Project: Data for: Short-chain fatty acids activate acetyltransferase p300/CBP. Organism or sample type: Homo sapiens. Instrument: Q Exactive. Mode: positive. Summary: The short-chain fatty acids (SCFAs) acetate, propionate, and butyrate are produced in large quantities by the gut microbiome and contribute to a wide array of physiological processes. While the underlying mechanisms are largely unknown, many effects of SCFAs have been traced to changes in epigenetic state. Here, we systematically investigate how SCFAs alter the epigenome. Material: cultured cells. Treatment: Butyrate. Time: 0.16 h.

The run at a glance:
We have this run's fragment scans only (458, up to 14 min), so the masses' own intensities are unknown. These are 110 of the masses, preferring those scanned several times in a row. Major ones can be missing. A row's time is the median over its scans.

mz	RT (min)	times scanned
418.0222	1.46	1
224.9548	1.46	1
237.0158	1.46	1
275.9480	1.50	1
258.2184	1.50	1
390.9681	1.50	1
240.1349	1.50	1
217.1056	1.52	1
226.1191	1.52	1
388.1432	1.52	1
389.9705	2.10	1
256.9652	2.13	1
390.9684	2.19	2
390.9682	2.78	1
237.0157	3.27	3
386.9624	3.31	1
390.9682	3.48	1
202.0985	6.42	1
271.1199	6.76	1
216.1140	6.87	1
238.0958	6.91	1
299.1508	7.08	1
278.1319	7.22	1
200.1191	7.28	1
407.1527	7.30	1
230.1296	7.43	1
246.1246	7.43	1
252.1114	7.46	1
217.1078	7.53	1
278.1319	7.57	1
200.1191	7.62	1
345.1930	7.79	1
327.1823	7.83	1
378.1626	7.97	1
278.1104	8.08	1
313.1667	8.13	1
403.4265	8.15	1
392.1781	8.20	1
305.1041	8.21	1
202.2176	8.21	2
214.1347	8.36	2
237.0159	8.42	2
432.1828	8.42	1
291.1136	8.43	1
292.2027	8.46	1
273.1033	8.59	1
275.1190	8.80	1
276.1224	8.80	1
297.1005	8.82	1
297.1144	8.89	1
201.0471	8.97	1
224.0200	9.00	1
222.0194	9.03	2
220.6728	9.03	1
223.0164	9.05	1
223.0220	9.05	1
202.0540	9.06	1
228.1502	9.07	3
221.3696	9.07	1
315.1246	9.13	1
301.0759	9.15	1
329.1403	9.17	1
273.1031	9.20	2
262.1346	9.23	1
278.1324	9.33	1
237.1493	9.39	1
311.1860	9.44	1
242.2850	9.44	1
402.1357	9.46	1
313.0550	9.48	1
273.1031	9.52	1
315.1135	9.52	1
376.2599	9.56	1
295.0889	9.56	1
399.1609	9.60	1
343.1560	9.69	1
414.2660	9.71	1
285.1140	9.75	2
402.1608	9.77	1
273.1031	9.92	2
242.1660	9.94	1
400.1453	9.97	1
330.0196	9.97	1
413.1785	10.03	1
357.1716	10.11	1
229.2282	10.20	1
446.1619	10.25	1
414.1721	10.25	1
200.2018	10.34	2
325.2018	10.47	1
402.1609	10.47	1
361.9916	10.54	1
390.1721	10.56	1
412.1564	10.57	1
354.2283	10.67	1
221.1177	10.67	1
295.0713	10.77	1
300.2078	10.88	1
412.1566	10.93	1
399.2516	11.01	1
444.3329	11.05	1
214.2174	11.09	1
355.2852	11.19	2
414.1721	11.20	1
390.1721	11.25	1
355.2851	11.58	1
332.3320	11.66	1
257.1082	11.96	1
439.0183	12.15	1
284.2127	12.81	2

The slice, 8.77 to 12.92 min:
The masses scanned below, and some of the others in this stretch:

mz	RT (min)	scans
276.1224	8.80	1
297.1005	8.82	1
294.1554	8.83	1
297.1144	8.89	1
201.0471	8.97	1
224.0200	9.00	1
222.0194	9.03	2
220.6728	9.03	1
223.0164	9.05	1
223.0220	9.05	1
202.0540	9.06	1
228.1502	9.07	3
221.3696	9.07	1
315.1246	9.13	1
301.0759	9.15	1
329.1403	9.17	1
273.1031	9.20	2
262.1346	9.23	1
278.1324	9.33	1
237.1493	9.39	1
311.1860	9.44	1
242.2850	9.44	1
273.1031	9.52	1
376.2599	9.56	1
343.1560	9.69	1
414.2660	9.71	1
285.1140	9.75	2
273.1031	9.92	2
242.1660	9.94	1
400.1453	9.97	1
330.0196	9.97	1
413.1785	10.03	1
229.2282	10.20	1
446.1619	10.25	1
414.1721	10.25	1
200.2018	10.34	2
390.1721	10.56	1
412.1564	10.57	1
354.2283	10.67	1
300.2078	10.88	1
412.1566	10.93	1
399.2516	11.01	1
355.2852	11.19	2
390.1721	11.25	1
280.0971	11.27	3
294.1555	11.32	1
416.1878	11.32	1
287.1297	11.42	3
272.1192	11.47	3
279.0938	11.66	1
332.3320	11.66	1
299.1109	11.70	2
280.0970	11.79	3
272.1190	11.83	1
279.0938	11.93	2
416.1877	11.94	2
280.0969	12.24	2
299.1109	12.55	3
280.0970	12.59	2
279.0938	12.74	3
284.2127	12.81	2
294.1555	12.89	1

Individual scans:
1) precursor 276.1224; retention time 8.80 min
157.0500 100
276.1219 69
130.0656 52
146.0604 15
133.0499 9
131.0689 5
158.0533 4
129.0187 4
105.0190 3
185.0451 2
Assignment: Ion formula probably C13H19NNaO4+.
Assigned peaks: 129.0187 = C5H5O4+ loss of C8H14NNa; 130.0656 = C9H8N+; 133.0499 = C5H9O4+ loss of C8H10NNa; 146.0604 = C9H8NO+; 276.1219 = precursor

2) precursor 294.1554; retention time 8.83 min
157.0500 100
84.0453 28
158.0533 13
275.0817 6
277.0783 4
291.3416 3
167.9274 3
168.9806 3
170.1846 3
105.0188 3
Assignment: Composition C12H24NO7+; not identified further. Class: Carboxylic acids and derivatives. A better scan would help confirm this.

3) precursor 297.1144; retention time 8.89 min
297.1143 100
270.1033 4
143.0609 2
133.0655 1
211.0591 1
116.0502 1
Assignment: Neutral losses: HCN to 270.1033. Low-mass fragments fit 143.0609 C9H7N2+, 116.0502 C8H6N+.

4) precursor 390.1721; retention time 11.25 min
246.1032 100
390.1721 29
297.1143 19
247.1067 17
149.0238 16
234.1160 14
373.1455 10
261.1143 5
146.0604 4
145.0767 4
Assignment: Ion formula probably C25H20N5+.
Assigned peaks: 234.1160 = C16H14N2+•; 246.1032 = C16H12N3+ loss of C9H8N2; 261.1143 = C16H13N4+ loss of C9H7N; 297.1143 = C19H13N4+ loss of C6H7N; 373.1455 = C25H17N4+ loss of NH3; 390.1721 = precursor

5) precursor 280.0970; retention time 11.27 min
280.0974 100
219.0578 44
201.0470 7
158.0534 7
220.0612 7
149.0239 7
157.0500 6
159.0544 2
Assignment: Ion formula probably C18H16OP+. The selected precursor is its M+1 isotope peak.

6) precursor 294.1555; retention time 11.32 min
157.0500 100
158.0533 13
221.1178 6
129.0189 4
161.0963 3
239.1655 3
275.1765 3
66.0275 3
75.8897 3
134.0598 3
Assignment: Likely Triethyl citrate, CCOC(=O)CC(O)(CC(=O)OCC)C(=O)OCC (C12H20O7, [M+NH4]+). A better scan would help confirm this.
Assigned peaks: 129.0189 = C5H5O4+
Possible structures for C12H20O7 [M+NH4]+ (probability): 89% Triethyl citrate, CCOC(=O)CC(O)(CC(=O)OCC)C(=O)OCC; 11% other

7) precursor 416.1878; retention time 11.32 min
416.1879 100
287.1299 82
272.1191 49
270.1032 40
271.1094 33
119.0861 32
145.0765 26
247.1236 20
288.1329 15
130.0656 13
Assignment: Low-mass fragments fit 145.0765 C9H9N2+, 130.0656 C9H8N+, 119.0861 C9H11+.

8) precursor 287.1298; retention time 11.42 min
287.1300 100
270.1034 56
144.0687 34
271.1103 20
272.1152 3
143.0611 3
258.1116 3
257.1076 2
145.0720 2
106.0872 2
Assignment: Ion formula probably C18H15N4+.
Assigned peaks: 143.0611 = C9H7N2+ loss of C9H8N2; 144.0687 = C9H8N2+•; 270.1034 = C18H12N3+ loss of NH3; 287.1300 = precursor

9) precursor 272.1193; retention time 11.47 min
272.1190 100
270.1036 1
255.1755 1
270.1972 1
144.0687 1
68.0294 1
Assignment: Composition C18H14N3+; not identified further. A better scan would help confirm this.

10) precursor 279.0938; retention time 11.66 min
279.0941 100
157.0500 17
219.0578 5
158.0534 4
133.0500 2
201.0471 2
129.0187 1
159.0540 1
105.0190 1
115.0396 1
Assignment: Ion formula probably C18H16OP+.

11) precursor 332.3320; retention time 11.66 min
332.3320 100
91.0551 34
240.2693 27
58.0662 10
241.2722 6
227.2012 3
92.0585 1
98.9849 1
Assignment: Tentatively Benzyl-dimethyl-tetradecylammonium, CCCCCCCCCCCCCC[N+](C)(C)Cc1ccccc1 or a related isomer (C23H42N, [M]+). The call may need more than this one scan.
Assigned peaks: 58.0662 = C3H8N+; 91.0551 = C7H7+; 240.2693 = C16H34N+ loss of C7H8; 332.3320 = precursor

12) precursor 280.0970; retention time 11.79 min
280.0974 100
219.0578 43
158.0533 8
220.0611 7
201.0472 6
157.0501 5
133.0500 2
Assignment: Ion formula probably C18H16OP+. The selected precursor is its M+1 isotope peak.

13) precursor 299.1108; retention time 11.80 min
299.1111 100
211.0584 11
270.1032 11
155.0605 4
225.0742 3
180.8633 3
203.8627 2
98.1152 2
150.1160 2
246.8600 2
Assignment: Tentatively Triethyl citrate, CCOC(=O)CC(O)(CC(=O)OCC)C(=O)OCC or a related isomer (C12H20O7, [M+Na]+).

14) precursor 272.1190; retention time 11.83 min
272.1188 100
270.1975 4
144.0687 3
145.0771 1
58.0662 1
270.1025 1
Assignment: Likely formula C18H13N3 ([M+H]+, ion C18H14N3+).

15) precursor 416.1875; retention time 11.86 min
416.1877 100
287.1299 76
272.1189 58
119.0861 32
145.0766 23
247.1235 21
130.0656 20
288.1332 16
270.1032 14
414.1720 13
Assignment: Low-mass fragments fit 145.0766 C9H9N2+, 130.0656 C9H8N+, 119.0861 C9H11+.

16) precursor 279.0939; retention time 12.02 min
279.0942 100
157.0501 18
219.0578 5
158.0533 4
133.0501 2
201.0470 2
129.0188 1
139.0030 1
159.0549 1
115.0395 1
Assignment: Ion formula probably C18H16OP+.

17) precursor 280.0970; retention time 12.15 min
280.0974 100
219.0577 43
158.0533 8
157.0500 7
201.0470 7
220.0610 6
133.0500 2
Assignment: Ion formula probably C18H16OP+. The selected precursor is its M+1 isotope peak.

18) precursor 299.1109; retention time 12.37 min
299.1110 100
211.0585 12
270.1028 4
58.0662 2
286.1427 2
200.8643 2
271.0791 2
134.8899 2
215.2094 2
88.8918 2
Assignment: Tentatively Triethyl citrate, CCOC(=O)CC(O)(CC(=O)OCC)C(=O)OCC (C12H20O7, [M+Na]+).

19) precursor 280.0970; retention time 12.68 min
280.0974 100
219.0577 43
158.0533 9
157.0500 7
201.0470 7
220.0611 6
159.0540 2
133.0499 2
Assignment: Ion formula probably C18H16OP+. The selected precursor is its M+1 isotope peak.

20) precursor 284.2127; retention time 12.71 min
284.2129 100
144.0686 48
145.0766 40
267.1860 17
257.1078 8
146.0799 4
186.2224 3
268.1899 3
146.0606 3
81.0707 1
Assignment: Neutral losses: NH3 to 267.1860. Formula candidates: C18H26N3+ 0.95. If right, neutral C18H25N3, [M+H]+. Under C18H26N3+: fragment formulas: 267.1860 C18H23N2+, 145.0766 C9H9N2+.

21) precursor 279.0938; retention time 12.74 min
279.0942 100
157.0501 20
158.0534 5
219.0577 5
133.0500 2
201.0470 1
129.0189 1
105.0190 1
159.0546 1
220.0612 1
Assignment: Ion formula probably C18H16OP+.

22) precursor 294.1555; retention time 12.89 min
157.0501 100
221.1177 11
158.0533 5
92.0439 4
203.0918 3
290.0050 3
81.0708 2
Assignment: Likely Triethyl citrate, CCOC(=O)CC(O)(CC(=O)OCC)C(=O)OCC (C12H20O7, [M+NH4]+). Class: Carboxylic acids and derivatives.
Possible structures for C12H20O7 [M+NH4]+ (probability): 89% Triethyl citrate, CCOC(=O)CC(O)(CC(=O)OCC)C(=O)OCC; 11% other

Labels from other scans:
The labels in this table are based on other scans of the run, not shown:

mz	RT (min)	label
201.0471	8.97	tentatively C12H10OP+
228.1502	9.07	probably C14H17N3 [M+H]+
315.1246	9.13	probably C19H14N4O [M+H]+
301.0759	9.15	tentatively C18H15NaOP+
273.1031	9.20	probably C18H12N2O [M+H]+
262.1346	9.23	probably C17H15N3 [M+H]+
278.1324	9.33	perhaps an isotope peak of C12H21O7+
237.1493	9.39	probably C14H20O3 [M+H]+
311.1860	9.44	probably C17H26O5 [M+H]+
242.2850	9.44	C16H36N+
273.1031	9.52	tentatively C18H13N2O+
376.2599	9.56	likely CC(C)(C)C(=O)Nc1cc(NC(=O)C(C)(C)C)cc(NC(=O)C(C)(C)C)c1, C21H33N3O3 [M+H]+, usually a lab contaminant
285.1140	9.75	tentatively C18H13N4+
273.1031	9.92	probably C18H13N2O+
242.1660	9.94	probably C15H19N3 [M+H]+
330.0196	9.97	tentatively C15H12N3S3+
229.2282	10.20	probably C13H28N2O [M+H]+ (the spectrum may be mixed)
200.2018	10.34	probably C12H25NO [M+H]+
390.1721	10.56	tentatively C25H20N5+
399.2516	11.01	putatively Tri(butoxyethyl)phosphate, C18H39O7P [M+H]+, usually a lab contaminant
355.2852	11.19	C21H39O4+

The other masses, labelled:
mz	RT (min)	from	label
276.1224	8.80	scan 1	tentatively C13H19NNaO4+
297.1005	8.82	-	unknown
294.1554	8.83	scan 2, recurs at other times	probably C12H24NO7+ (perhaps background, or a peak's tail)
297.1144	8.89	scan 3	unknown
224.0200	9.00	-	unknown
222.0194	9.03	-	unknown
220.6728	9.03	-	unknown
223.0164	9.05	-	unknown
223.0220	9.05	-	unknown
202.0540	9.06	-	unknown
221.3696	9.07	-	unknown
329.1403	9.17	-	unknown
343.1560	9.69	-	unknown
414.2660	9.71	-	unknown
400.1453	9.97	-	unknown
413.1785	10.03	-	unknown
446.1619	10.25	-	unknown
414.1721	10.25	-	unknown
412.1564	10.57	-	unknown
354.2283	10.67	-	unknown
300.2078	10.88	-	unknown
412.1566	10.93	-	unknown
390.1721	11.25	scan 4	tentatively C25H20N5+
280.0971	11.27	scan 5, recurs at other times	perhaps an isotope peak of C18H16OP+ (perhaps background, or a peak's tail)
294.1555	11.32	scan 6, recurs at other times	likely Triethyl citrate, C12H20O7 [M+NH4]+, usually a lab contaminant (perhaps background, or a peak's tail)
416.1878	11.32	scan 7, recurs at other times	unknown (perhaps background, or a peak's tail)
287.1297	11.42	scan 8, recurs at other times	tentatively C18H15N4+ (perhaps background, or a peak's tail)
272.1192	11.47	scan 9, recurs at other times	probably C18H14N3+ (perhaps background, or a peak's tail)
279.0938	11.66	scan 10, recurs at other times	tentatively C18H16OP+ (perhaps background, or a peak's tail)
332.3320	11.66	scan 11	tentatively Benzyl-dimethyl-tetradecylammonium or an isomer, C23H42N [M]+, usually a lab contaminant
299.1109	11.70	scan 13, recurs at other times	tentatively Triethyl citrate or an isomer, C12H20O7 [M+Na]+, usually a lab contaminant (perhaps background, or a peak's tail)
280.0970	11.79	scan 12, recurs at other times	perhaps an isotope peak of C18H16OP+ (perhaps background, or a peak's tail)
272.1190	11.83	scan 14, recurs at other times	probably C18H13N3 [M+H]+ (perhaps background, or a peak's tail)
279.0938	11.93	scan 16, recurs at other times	tentatively C18H16OP+ (perhaps background, or a peak's tail)
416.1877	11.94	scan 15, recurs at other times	unknown (perhaps background, or a peak's tail)
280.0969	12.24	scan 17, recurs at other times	perhaps an isotope peak of C18H16OP+ (perhaps background, or a peak's tail)
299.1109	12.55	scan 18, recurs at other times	tentatively Triethyl citrate, C12H20O7 [M+Na]+, usually a lab contaminant (perhaps background, or a peak's tail)
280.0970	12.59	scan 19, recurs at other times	perhaps an isotope peak of C18H16OP+ (perhaps background, or a peak's tail)
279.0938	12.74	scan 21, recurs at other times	tentatively C18H16OP+ (perhaps background, or a peak's tail)
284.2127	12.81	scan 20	unknown
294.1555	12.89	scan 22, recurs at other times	likely Triethyl citrate, C12H20O7 [M+NH4]+, usually a lab contaminant (perhaps background, or a peak's tail)